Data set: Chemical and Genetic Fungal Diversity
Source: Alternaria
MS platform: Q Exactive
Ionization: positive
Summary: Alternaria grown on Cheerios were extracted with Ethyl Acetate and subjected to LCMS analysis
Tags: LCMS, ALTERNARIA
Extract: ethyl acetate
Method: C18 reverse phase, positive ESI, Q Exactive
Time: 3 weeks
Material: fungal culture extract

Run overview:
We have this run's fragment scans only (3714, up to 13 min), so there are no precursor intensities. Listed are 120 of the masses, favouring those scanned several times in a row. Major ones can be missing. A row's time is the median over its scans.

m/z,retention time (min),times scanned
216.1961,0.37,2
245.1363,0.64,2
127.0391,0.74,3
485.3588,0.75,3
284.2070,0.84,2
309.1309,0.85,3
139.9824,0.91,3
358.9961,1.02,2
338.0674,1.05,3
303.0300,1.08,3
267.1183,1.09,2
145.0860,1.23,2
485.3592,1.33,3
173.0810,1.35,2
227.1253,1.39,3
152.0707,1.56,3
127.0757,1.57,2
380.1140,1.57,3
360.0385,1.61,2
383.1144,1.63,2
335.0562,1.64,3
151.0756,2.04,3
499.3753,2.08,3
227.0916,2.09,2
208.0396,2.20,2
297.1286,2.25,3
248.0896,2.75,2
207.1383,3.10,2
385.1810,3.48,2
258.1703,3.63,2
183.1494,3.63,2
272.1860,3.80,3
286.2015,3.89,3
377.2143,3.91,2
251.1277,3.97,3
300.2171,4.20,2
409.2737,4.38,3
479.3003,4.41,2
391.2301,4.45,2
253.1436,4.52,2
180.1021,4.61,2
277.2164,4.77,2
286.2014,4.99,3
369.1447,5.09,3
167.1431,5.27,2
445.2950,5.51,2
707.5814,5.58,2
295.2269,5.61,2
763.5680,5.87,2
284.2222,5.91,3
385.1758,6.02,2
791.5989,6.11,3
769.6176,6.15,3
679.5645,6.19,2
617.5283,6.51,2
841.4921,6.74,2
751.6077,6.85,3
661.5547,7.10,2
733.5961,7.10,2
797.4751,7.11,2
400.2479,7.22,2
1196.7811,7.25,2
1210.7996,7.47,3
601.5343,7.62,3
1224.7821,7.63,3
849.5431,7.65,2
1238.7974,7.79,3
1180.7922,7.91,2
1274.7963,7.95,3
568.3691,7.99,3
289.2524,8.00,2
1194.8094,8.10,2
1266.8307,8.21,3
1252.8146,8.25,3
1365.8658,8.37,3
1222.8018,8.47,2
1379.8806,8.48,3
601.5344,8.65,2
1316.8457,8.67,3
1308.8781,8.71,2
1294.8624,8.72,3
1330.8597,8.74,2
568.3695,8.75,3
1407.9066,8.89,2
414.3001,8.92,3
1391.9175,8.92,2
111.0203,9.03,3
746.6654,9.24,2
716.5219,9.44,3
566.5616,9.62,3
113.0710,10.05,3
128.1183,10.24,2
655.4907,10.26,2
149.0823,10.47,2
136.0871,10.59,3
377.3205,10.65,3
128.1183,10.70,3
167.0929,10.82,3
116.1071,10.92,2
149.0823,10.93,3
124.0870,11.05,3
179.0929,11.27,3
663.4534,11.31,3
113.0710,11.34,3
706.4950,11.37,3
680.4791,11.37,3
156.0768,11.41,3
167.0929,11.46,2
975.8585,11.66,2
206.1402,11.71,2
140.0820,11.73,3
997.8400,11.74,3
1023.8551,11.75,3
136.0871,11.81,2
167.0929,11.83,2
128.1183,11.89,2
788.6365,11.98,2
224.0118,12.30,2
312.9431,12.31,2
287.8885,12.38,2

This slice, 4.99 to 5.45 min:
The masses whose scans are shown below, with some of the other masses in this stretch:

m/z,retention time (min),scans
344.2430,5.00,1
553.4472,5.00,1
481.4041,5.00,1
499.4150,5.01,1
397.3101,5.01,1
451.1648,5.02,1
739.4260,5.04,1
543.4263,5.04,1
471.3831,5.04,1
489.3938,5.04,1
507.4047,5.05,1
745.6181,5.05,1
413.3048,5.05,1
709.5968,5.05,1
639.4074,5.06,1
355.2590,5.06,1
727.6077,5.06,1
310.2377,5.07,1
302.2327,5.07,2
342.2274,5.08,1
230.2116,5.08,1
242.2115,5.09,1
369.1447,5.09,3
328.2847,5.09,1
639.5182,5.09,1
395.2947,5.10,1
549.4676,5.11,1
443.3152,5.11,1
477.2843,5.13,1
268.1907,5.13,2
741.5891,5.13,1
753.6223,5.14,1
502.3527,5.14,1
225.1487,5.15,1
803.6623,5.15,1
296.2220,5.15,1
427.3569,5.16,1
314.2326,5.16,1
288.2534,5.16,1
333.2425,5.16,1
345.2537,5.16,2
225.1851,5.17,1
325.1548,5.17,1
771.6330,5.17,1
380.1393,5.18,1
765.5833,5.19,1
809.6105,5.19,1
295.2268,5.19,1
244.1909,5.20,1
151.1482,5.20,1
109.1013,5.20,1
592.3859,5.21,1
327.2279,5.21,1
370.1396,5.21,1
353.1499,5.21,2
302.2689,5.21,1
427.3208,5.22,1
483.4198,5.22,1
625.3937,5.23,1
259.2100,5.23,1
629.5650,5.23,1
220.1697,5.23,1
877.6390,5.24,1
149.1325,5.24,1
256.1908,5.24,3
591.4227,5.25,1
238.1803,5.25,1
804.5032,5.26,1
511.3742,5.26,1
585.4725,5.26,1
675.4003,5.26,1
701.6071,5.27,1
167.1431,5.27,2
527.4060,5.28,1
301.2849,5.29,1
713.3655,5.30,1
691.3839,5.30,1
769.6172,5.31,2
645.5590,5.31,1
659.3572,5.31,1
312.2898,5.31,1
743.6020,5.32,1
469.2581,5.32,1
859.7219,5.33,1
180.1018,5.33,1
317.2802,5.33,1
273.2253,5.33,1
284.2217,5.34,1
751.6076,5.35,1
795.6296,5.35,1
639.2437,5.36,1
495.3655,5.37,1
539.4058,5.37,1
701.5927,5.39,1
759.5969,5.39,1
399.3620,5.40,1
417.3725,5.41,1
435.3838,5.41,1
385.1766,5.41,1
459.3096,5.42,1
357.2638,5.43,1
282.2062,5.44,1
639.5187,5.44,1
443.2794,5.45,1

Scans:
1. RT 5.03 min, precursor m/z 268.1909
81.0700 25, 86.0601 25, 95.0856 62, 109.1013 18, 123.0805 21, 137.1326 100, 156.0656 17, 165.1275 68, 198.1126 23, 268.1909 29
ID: The ion is C15H26NO3+. Confidence 1.00.
Assigned peaks:
  81.0700 C6H9+
  86.0601 C4H8NO+
  95.0856 C7H11+
  109.1013 C8H13+
  123.0805 C8H11O+
  137.1326 C10H17+
  156.0656 C7H10NO3+
  165.1275 C11H17O+
  198.1126 C10H16NO3+ loss of C5H10
  268.1909 C15H26NO3+ precursor

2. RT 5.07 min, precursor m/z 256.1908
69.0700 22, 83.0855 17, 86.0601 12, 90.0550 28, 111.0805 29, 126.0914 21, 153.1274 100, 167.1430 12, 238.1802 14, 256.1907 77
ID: The ion is C14H26NO3+. Confidence 1.00.
Assigned peaks:
  69.0700 C5H9+
  83.0855 C6H11+
  86.0601 C4H8NO+
  90.0550 C3H8NO2+
  111.0805 C7H11O+
  126.0914 C7H12NO+
  153.1274 C10H17O+
  167.1430 C11H19O+ loss of C3H7NO2
  238.1802 C14H24NO2+ loss of H2O
  256.1907 C14H26NO3+ precursor

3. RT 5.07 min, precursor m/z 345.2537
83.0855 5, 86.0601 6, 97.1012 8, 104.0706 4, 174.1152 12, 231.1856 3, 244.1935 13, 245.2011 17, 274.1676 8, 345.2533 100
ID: Ion C21H33N2O2+, likely [M+H]+ of C21H32N2O2; structure open. Confidence 0.72.
Assigned peaks:
  83.0855 C6H11+
  86.0601 C4H8NO+
  97.1012 C7H13+
  104.0706 C4H10NO2+
  174.1152 C11H14N2+•
  231.1856 C15H23N2+
  244.1935 C16H24N2+•
  245.2011 C16H25N2+
  274.1676 C16H22N2O2+•
  345.2533 C21H33N2O2+ precursor

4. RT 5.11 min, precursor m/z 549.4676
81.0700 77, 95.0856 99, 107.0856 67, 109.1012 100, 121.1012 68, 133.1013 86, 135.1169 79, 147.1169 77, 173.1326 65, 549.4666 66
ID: Formula only (level 4): ion C38H61O2+; adduct uncertain.
Assigned peaks:
  81.0700 C6H9+
  95.0856 C7H11+
  107.0856 C8H11+
  109.1012 C8H13+
  173.1326 C13H17+
  549.4666 C38H61O2+ precursor

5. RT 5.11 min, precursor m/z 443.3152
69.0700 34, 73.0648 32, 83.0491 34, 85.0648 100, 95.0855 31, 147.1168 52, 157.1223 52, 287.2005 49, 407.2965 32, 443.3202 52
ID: Formula candidates: C28H43O4+, score 0.79. If C28H43O4+: fragments: 287.2005 C19H27O2+, 157.1223 C9H17O2+, 95.0855 C7H11+, 85.0648 C5H9O+, 83.0491 C5H7O+, 73.0648 C4H9O+, 69.0700 C5H9+.

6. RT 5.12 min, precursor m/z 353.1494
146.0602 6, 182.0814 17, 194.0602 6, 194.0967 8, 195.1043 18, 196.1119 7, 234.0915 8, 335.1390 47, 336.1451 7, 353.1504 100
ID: Ion C20H21N2O4+, likely [M+H]+ of C20H20N2O4; structure open. Confidence 0.93.
Assigned peaks:
  146.0602 C9H8NO+
  182.0814 C9H12NO3+
  194.0602 C13H8NO+
  194.0967 C14H12N+
  195.1043 C14H13N+•
  196.1119 C14H14N+
  234.0915 C16H12NO+
  335.1390 C20H19N2O3+ loss of H2O
  353.1504 C20H21N2O4+ precursor
Candidates for C20H20N2O4 [M+H]+, with the chance of each:
  Chrundudine C, CC(=O)C1=C(O)C2C3c4c[nH]c5cccc(c45)C(O)C3C(C)(C)N2C1=O 0.13
  something else 0.87

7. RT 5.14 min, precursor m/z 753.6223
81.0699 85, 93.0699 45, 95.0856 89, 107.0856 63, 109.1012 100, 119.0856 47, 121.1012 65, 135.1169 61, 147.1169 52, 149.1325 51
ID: Formula candidates: C45H85O8+, score 0.55; C43H86NaO8+, score 0.12. If right, neutral C45H84O8, [M+H]+. If C45H85O8+: assigned ions: 149.1325 C11H17+, 119.0856 C9H11+, 109.1012 C8H13+, 107.0856 C8H11+, 95.0856 C7H11+, 93.0699 C7H9+, 81.0699 C6H9+.

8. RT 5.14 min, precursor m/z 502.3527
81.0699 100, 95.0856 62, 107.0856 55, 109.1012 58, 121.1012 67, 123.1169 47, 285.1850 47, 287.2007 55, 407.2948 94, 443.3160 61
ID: The ion is C30H48NO5+. Confidence 0.97.
Assigned peaks:
  81.0699 C6H9+
  95.0856 C7H11+
  107.0856 C8H11+
  109.1012 C8H13+
  285.1850 C19H25O2+
  287.2007 C19H27O2+
  407.2948 C28H39O2+
  443.3160 C28H43O4+ loss of C2H5NO

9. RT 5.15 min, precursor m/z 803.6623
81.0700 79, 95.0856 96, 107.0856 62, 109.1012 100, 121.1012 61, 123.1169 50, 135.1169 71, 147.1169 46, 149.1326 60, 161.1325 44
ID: Low-mass fragments fit 161.1325 C12H17+, 149.1326 C11H17+, 109.1012 C8H13+, 107.0856 C8H11+, 95.0856 C7H11+, 81.0700 C6H9+.

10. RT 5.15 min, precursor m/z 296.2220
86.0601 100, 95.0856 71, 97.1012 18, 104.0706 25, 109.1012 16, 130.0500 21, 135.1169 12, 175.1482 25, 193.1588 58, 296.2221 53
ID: The ion is C17H30NO3+. Confidence 1.00.
Assigned peaks:
  86.0601 C4H8NO+
  95.0856 C7H11+
  97.1012 C7H13+
  104.0706 C4H10NO2+
  109.1012 C8H13+
  130.0500 C5H8NO3+
  175.1482 C13H19+
  193.1588 C13H21O+
  296.2221 C17H30NO3+ precursor

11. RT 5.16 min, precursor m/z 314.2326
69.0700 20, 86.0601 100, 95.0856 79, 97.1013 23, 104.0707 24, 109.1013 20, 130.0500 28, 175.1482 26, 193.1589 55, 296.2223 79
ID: The ion is C17H32NO4+. Confidence 1.00.
Assigned peaks:
  69.0700 C5H9+
  86.0601 C4H8NO+
  95.0856 C7H11+
  97.1013 C7H13+
  104.0707 C4H10NO2+
  109.1013 C8H13+
  130.0500 C5H8NO3+
  193.1589 C13H21O+
  296.2223 C17H30NO3+ loss of H2O

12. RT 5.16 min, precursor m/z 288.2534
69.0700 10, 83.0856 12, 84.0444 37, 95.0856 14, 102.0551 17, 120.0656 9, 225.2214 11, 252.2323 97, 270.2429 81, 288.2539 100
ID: Ion C16H34NO3+, likely [M+H]+ of C16H33NO3; structure open. Confidence 0.85.
Assigned peaks:
  69.0700 C5H9+
  83.0856 C6H11+
  84.0444 C4H6NO+
  95.0856 C7H11+
  102.0551 C4H8NO2+
  120.0656 C4H10NO3+
  225.2214 C15H29O+ loss of CH5NO2
  252.2323 C16H30NO+ loss of 2 H2O
  270.2429 C16H32NO2+ loss of H2O
  288.2539 C16H34NO3+ precursor

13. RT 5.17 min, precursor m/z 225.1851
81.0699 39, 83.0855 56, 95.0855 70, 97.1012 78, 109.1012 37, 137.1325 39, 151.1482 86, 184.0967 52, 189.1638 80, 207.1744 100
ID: The ion is C14H25O2+. This scan alone may not settle the call. Confidence 0.98.
Assigned peaks:
  81.0699 C6H9+
  83.0855 C6H11+
  95.0855 C7H11+
  97.1012 C7H13+
  109.1012 C8H13+
  137.1325 C10H17+ loss of C4H8O2
  151.1482 C11H19+ loss of C3H6O2
  189.1638 C14H21+ loss of 2 H2O
  207.1744 C14H23O+ loss of H2O

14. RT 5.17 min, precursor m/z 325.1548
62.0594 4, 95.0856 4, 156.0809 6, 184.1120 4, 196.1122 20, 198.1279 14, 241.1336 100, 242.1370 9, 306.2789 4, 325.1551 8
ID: Tentatively Asperorydine F, CC(=O)CC(=O)N1C(=O)C2c3c[nH]c4cccc(c34)CC2C1(C)C (C19H20N2O3, [M+H]+). Confidence 0.65.
Assigned peaks:
  156.0809 C11H10N+
  196.1122 C14H14N+
  198.1279 C14H16N+
  241.1336 C15H17N2O+ loss of C4H4O2
  325.1551 C19H21N2O3+ precursor
Candidates for C19H20N2O3 [M+H]+, with the chance of each:
  Asperorydine F, CC(=O)CC(=O)N1C(=O)C2c3c[nH]c4cccc(c34)CC2C1(C)C 0.65
  something else 0.35

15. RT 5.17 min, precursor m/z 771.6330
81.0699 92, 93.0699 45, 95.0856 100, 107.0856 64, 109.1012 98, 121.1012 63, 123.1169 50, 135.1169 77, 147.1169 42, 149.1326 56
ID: Low-mass fragments fit 149.1326 C11H17+, 109.1012 C8H13+, 107.0856 C8H11+, 95.0856 C7H11+, 93.0699 C7H9+, 81.0699 C6H9+.

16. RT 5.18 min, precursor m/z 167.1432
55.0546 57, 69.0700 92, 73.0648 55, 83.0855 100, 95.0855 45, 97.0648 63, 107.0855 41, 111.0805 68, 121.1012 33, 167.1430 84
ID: The ion is C11H19O+. Confidence 1.00.
Assigned peaks:
  55.0546 C4H7+
  69.0700 C5H9+ loss of C6H10O
  73.0648 C4H9O+ loss of C7H10
  83.0855 C6H11+ loss of C5H8O
  95.0855 C7H11+ loss of C4H8O
  97.0648 C6H9O+ loss of C5H10
  107.0855 C8H11+ loss of C3H8O
  111.0805 C7H11O+ loss of C4H8
  167.1430 C11H19O+ precursor

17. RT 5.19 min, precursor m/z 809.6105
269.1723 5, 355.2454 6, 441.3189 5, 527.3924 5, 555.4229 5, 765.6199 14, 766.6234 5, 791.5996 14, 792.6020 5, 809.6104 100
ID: Ion formula probably C45H86NaO10+. Confidence 0.65.
Assigned peaks:
  269.1723 C13H26NaO4+
  355.2454 C18H36NaO5+
  441.3189 C23H46NaO6+
  527.3924 C28H56NaO7+
  555.4229 C30H60NaO7+
  765.6199 C44H86NaO8+ loss of CO2
  791.5996 C45H84NaO9+ loss of H2O
  809.6104 C45H86NaO10+ precursor

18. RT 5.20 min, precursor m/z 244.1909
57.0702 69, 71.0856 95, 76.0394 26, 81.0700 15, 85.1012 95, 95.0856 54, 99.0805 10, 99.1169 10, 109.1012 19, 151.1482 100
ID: The ion is C13H26NO3+. Confidence 1.00.
Assigned peaks:
  57.0702 C4H9+
  71.0856 C5H11+
  76.0394 C2H6NO2+
  81.0700 C6H9+
  85.1012 C6H13+
  95.0856 C7H11+
  99.0805 C6H11O+
  99.1169 C7H15+
  109.1012 C8H13+
  151.1482 C11H19+ loss of C2H7NO3

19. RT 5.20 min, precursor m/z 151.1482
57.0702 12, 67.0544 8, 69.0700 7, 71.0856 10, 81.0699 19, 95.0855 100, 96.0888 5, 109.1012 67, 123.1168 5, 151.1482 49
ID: The ion is C11H19+. Confidence 1.00.
Assigned peaks:
  57.0702 C4H9+ loss of C7H10
  67.0544 C5H7+ loss of C6H12
  69.0700 C5H9+ loss of C6H10
  71.0856 C5H11+ loss of C6H8
  81.0699 C6H9+ loss of C5H10
  95.0855 C7H11+ loss of C4H8
  109.1012 C8H13+ loss of C3H6
  151.1482 C11H19+ precursor

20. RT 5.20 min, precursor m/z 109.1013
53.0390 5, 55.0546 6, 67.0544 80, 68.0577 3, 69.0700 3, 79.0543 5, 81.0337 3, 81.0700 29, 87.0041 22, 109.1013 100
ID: The ion is C8H13+. Confidence 1.00.
Assigned peaks:
  53.0390 C4H5+ loss of C4H8
  55.0546 C4H7+ loss of C4H6
  67.0544 C5H7+ loss of C3H6
  79.0543 C6H7+ loss of C2H6
  81.0700 C6H9+ loss of C2H4
  109.1013 C8H13+ precursor

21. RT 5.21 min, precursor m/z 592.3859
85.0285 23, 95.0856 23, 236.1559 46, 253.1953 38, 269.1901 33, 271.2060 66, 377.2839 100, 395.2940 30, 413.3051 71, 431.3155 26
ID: Low-mass fragments fit 95.0856 C7H11+, 85.0285 C4H5O2+.

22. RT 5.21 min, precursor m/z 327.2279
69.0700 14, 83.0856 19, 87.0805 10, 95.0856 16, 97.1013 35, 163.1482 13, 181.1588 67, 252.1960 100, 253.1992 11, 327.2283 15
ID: The ion is C17H31N2O4+. Confidence 1.00.
Assigned peaks:
  69.0700 C5H9+
  83.0856 C6H11+
  87.0805 C5H11O+
  95.0856 C7H11+
  97.1013 C7H13+
  163.1482 C12H19+
  181.1588 C12H21O+
  252.1960 C15H26NO2+ loss of C2H5NO2
  327.2283 C17H31N2O4+ precursor

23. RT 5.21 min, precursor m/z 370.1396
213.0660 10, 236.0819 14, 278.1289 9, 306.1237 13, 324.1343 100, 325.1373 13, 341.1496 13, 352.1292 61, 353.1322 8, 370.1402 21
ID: Ion C19H20N3O5+, likely [M+H]+ of C19H19N3O5; structure open. Confidence 0.98.
Assigned peaks:
  213.0660 C12H9N2O2+
  236.0819 C14H10N3O+
  278.1289 C17H16N3O+ loss of C2H4O4
  306.1237 C18H16N3O2+ loss of CH2O2 + H2O
  324.1343 C18H18N3O3+ loss of CH2O2
  352.1292 C19H18N3O4+ loss of H2O
  370.1402 C19H20N3O5+ precursor

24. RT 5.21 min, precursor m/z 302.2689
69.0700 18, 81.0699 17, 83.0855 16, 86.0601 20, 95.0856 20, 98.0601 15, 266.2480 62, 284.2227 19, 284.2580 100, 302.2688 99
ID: Ion C17H36NO3+, likely [M+H]+ of C17H35NO3; structure open. Confidence 0.91.
Assigned peaks:
  69.0700 C5H9+
  81.0699 C6H9+
  83.0855 C6H11+
  86.0601 C4H8NO+
  95.0856 C7H11+
  98.0601 C5H8NO+
  266.2480 C17H32NO+ loss of 2 H2O
  284.2580 C17H34NO2+ loss of H2O
  302.2688 C17H36NO3+ precursor

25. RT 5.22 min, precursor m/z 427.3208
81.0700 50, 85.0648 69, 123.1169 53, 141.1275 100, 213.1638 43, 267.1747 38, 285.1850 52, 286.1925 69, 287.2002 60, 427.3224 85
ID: The ion is C28H43O3+. Confidence 0.98.
Assigned peaks:
  81.0700 C6H9+
  85.0648 C5H9O+
  141.1275 C9H17O+
  213.1638 C16H21+
  267.1747 C19H23O+
  285.1850 C19H25O2+
  286.1925 C19H26O2+•
  287.2002 C19H27O2+
  427.3224 C28H43O3+ precursor

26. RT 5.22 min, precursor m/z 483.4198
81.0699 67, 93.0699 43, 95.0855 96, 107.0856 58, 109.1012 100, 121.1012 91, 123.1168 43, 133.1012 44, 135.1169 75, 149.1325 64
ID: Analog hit: Protopanaxadiol | CC(C)=CCCC(C)(O)C1CCC2(C)C1C(O)CC1C3(C)CCC(O)C(C)(C)C3CCC12C | [M+H-2H2O]+ | delta +58.0419 | +C3H6O. (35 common, 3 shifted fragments) Ion formula C33H55O2+. The scaffold is a hypothesis.
Assigned peaks:
  81.0699 C6H9+
  93.0699 C7H9+
  95.0855 C7H11+
  107.0856 C8H11+
  109.1012 C8H13+
  149.1325 C11H17+

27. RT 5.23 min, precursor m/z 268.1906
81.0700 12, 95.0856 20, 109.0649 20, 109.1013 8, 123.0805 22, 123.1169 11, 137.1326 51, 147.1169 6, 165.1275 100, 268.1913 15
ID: The ion is C15H26NO3+. Confidence 0.99.
Assigned peaks:
  81.0700 C6H9+
  95.0856 C7H11+
  109.0649 C7H9O+
  109.1013 C8H13+
  123.0805 C8H11O+
  137.1326 C10H17+
  165.1275 C11H17O+
  268.1913 C15H26NO3+ precursor

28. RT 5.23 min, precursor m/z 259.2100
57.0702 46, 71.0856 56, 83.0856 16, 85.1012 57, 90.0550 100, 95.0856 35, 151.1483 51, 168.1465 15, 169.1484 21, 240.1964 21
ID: Precursor loses C3H9NO2 to 168.1465. Low-mass fragments fit 85.1012 C6H13+, 83.0856 C6H11+, 71.0856 C5H11+, 57.0702 C4H9+.

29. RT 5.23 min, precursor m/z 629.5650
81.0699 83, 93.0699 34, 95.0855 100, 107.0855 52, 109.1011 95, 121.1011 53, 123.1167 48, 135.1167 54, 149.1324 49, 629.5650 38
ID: Formula candidates: C45H73O+, score 0.85. If right, neutral C45H72O, [M+H]+. If C45H73O+: fragment formulas: 149.1324 C11H17+, 109.1011 C8H13+, 107.0855 C8H11+, 95.0855 C7H11+, 93.0699 C7H9+, 81.0699 C6H9+.

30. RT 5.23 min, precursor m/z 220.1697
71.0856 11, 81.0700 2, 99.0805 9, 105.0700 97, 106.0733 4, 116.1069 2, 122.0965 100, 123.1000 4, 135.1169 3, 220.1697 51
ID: Ion C14H22NO+, likely [M+H]+ of C14H21NO; structure open. Confidence 0.99.
Assigned peaks:
  71.0856 C5H11+
  99.0805 C6H11O+
  105.0700 C8H9+
  122.0965 C8H12N+ loss of C6H10O
  220.1697 C14H22NO+ precursor
Candidates for C14H21NO [M+H]+, with the chance of each:
  3-methyl-N-(2-phenylethyl)pentanamide, CCC(C)CC(=O)NCCc1ccccc1 0.13
  Phenylethylamide 219.2, CCCCCC(=O)NCCc1ccccc1 0.09
  something else 0.78

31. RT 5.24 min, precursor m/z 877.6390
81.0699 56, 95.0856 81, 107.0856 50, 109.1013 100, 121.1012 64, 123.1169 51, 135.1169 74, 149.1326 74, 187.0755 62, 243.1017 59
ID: Ion formula probably C51H89O11+. Confidence 0.58.
Assigned peaks:
  81.0699 C6H9+
  95.0856 C7H11+
  107.0856 C8H11+
  109.1013 C8H13+
  149.1326 C11H17+
  187.0755 C12H11O2+
  243.1017 C15H15O3+

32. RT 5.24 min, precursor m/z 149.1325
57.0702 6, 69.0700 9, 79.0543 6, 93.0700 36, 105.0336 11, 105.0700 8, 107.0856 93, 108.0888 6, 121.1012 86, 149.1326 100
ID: The ion is C11H17+. Confidence 1.00.
Assigned peaks:
  57.0702 C4H9+ loss of C7H8
  69.0700 C5H9+ loss of C6H8
  79.0543 C6H7+ loss of C5H10
  93.0700 C7H9+ loss of C4H8
  105.0700 C8H9+ loss of C3H8
  107.0856 C8H11+ loss of C3H6
  149.1326 C11H17+ precursor

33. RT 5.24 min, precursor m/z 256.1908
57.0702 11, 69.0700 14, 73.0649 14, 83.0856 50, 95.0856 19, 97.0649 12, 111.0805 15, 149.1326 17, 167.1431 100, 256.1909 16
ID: The ion is C14H26NO3+. Confidence 1.00.
Assigned peaks:
  57.0702 C4H9+
  69.0700 C5H9+
  73.0649 C4H9O+
  83.0856 C6H11+
  95.0856 C7H11+
  97.0649 C6H9O+
  111.0805 C7H11O+
  149.1326 C11H17+
  167.1431 C11H19O+ loss of C3H7NO2
  256.1909 C14H26NO3+ precursor

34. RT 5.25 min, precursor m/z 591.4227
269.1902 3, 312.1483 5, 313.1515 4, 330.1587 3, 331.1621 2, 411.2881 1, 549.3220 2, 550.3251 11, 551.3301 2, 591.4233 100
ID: No confident match or formula.

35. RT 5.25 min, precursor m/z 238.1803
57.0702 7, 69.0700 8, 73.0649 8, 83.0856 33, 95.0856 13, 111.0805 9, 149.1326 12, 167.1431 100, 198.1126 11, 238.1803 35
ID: The ion is C14H24NO2+. Confidence 0.96.
Assigned peaks:
  57.0702 C4H9+
  69.0700 C5H9+
  73.0649 C4H9O+
  83.0856 C6H11+
  95.0856 C7H11+
  111.0805 C7H11O+
  149.1326 C11H17+ loss of C3H7NO2
  167.1431 C11H19O+ loss of C3H5NO
  238.1803 C14H24NO2+ precursor

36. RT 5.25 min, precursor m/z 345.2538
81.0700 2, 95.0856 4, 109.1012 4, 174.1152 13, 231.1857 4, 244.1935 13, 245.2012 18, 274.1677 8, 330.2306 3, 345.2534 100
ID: Ion C21H33N2O2+, likely [M+H]+ of C21H32N2O2; structure open. Confidence 0.73.
Assigned peaks:
  81.0700 C6H9+
  95.0856 C7H11+
  109.1012 C8H13+
  174.1152 C11H14N2+•
  231.1857 C15H23N2+
  244.1935 C16H24N2+•
  245.2012 C16H25N2+
  274.1677 C16H22N2O2+•
  330.2306 C20H30N2O2+•
  345.2534 C21H33N2O2+ precursor

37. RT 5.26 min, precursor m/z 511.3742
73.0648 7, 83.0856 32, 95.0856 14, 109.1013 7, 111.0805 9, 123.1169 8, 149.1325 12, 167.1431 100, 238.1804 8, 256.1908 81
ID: The ion is C28H51N2O6+. Confidence 0.96.
Assigned peaks:
  73.0648 C4H9O+
  83.0856 C6H11+
  95.0856 C7H11+
  109.1013 C8H13+
  111.0805 C7H11O+
  149.1325 C11H17+
  167.1431 C11H19O+
  238.1804 C14H24NO2+
  256.1908 C14H26NO3+

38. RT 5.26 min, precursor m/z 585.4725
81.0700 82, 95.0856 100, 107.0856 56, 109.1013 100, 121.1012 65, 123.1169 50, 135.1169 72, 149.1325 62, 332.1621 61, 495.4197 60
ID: Low-mass fragments fit 149.1325 C11H17+, 109.1013 C8H13+, 107.0856 C8H11+, 95.0856 C7H11+, 81.0700 C6H9+.

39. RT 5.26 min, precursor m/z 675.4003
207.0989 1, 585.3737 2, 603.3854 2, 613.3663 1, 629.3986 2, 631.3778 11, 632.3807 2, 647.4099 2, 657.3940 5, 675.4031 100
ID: Unassigned.

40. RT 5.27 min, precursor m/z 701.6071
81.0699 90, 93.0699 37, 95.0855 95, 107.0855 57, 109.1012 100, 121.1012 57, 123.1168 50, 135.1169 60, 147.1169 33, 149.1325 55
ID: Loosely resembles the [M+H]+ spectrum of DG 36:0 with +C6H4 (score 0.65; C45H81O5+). Formula candidates: C45H81O5+, score 0.81. If right, neutral C45H80O5, [M+H]+. If C45H81O5+: assigned product ions: 149.1325 C11H17+, 109.1012 C8H13+, 107.0855 C8H11+, 95.0855 C7H11+, 93.0699 C7H9+, 81.0699 C6H9+.

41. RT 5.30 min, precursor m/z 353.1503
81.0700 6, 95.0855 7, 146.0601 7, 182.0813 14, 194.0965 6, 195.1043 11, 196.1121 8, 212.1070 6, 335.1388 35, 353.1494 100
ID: Ion C20H21N2O4+, likely [M+H]+ of C20H20N2O4; structure open. Confidence 0.91.
Assigned peaks:
  81.0700 C6H9+
  95.0855 C7H11+
  146.0601 C9H8NO+
  182.0813 C9H12NO3+
  194.0965 C14H12N+
  195.1043 C14H13N+•
  196.1121 C14H14N+
  212.1070 C14H14NO+
  335.1388 C20H19N2O3+ loss of H2O
  353.1494 C20H21N2O4+ precursor
Candidates for C20H20N2O4 [M+H]+, with the chance of each:
  Chrundudine C, CC(=O)C1=C(O)C2C3c4c[nH]c5cccc(c45)C(O)C3C(C)(C)N2C1=O 0.13
  something else 0.87

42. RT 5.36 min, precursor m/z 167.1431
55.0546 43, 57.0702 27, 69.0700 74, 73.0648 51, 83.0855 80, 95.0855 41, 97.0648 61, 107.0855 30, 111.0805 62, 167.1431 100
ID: The ion is C11H19O+. Confidence 1.00.
Assigned peaks:
  55.0546 C4H7+
  57.0702 C4H9+
  69.0700 C5H9+ loss of C6H10O
  73.0648 C4H9O+ loss of C7H10
  83.0855 C6H11+ loss of C5H8O
  95.0855 C7H11+ loss of C4H8O
  97.0648 C6H9O+ loss of C5H10
  107.0855 C8H11+ loss of C3H8O
  111.0805 C7H11O+ loss of C4H8
  167.1431 C11H19O+ precursor

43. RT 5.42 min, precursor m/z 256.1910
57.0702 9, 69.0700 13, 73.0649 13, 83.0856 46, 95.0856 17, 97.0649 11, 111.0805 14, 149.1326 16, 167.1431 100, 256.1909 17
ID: The ion is C14H26NO3+. Confidence 1.00.
Assigned peaks:
  57.0702 C4H9+
  69.0700 C5H9+
  73.0649 C4H9O+
  83.0856 C6H11+
  95.0856 C7H11+
  97.0649 C6H9O+
  111.0805 C7H11O+
  149.1326 C11H17+
  167.1431 C11H19O+ loss of C3H7NO2
  256.1909 C14H26NO3+ precursor

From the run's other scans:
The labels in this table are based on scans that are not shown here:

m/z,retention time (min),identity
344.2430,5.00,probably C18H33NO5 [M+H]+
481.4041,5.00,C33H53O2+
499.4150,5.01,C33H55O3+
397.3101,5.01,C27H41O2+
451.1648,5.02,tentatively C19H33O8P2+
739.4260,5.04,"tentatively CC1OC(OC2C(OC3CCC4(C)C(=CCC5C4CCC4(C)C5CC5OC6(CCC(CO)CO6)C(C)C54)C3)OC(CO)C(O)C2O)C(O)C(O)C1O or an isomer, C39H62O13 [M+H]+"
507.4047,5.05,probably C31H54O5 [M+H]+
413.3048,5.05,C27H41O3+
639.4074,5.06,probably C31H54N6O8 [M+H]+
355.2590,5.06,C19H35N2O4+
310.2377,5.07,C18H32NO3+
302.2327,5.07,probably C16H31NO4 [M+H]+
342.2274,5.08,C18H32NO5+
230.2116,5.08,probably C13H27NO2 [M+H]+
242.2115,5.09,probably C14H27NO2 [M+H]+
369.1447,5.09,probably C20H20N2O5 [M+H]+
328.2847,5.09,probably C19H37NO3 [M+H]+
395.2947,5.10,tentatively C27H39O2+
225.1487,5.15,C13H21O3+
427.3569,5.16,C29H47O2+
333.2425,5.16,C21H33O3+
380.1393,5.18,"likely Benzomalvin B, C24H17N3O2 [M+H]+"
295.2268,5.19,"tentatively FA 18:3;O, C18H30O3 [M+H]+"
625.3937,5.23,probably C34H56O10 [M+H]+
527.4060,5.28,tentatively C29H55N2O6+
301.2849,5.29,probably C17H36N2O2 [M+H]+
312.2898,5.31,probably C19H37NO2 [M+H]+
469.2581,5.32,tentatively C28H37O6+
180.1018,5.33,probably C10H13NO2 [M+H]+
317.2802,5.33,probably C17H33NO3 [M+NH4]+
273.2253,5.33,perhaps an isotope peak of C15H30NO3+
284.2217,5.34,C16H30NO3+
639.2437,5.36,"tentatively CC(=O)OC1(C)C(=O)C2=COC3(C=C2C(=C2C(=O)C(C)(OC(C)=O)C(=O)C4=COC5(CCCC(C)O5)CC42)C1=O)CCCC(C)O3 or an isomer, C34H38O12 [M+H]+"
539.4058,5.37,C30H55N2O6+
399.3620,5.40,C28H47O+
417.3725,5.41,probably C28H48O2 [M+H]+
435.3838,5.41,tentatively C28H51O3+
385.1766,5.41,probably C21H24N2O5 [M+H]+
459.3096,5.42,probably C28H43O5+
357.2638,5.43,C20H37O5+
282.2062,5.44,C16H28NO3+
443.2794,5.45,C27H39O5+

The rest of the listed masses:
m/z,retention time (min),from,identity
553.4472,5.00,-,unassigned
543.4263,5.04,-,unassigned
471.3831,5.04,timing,probably [M+H-2H2O]+ of the molecule that gives 507.4047 (C31H54O5)
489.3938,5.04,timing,probably [M+H-H2O]+ of the molecule that gives 507.4047 (C31H54O5)
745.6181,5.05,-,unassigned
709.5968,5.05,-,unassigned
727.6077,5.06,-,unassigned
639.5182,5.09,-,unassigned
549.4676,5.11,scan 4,C38H61O2+
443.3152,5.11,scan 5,unassigned
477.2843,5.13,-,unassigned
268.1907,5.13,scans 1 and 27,C15H26NO3+
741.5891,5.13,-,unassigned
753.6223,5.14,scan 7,unassigned
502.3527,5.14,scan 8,C30H48NO5+
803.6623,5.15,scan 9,unassigned
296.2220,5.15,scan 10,C17H30NO3+
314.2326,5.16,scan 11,C17H32NO4+
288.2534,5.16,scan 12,probably C16H33NO3 [M+H]+
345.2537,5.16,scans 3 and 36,probably C21H32N2O2 [M+H]+
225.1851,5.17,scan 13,probably C14H25O2+
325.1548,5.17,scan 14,"tentatively Asperorydine F, C19H20N2O3 [M+H]+"
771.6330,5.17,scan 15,unassigned
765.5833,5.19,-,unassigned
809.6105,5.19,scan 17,tentatively C45H86NaO10+
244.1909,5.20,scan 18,C13H26NO3+
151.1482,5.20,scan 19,C11H19+
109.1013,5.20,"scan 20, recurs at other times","C8H13+ (perhaps background, or a peak's tail)"
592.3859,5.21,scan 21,unassigned
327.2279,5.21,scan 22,C17H31N2O4+
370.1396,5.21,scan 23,probably C19H19N3O5 [M+H]+
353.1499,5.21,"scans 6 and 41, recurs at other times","probably C20H20N2O4 [M+H]+ (perhaps background, or a peak's tail)"
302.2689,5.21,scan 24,probably C17H35NO3 [M+H]+
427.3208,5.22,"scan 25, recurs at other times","C28H43O3+ (perhaps background, or a peak's tail)"
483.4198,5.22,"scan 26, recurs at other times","C33H55O2+ (perhaps background, or a peak's tail)"
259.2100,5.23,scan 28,unassigned
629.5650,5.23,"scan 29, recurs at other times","unassigned (perhaps background, or a peak's tail)"
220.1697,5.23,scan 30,probably C14H21NO [M+H]+
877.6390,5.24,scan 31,tentatively C51H89O11+
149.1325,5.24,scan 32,C11H17+
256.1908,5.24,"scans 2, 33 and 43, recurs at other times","C14H26NO3+ (perhaps background, or a peak's tail)"
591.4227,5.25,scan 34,unassigned
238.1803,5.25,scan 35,C14H24NO2+
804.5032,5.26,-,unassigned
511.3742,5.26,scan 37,C28H51N2O6+
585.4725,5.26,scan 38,unassigned
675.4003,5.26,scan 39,unassigned
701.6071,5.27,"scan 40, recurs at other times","unassigned (perhaps background, or a peak's tail)"
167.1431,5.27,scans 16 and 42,C11H19O+
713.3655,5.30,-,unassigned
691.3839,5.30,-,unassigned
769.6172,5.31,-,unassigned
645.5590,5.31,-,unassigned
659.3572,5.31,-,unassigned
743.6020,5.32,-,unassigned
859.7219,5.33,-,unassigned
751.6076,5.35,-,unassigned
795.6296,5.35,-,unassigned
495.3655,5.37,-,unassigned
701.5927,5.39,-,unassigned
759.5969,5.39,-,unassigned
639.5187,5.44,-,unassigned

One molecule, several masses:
- At 5.05 min, 3 masses probably come from one molecule, C31H54O5: 507.4047 [M+H]+, 489.3938 [M+H-H2O]+ and 471.3831 [M+H-2H2O]+.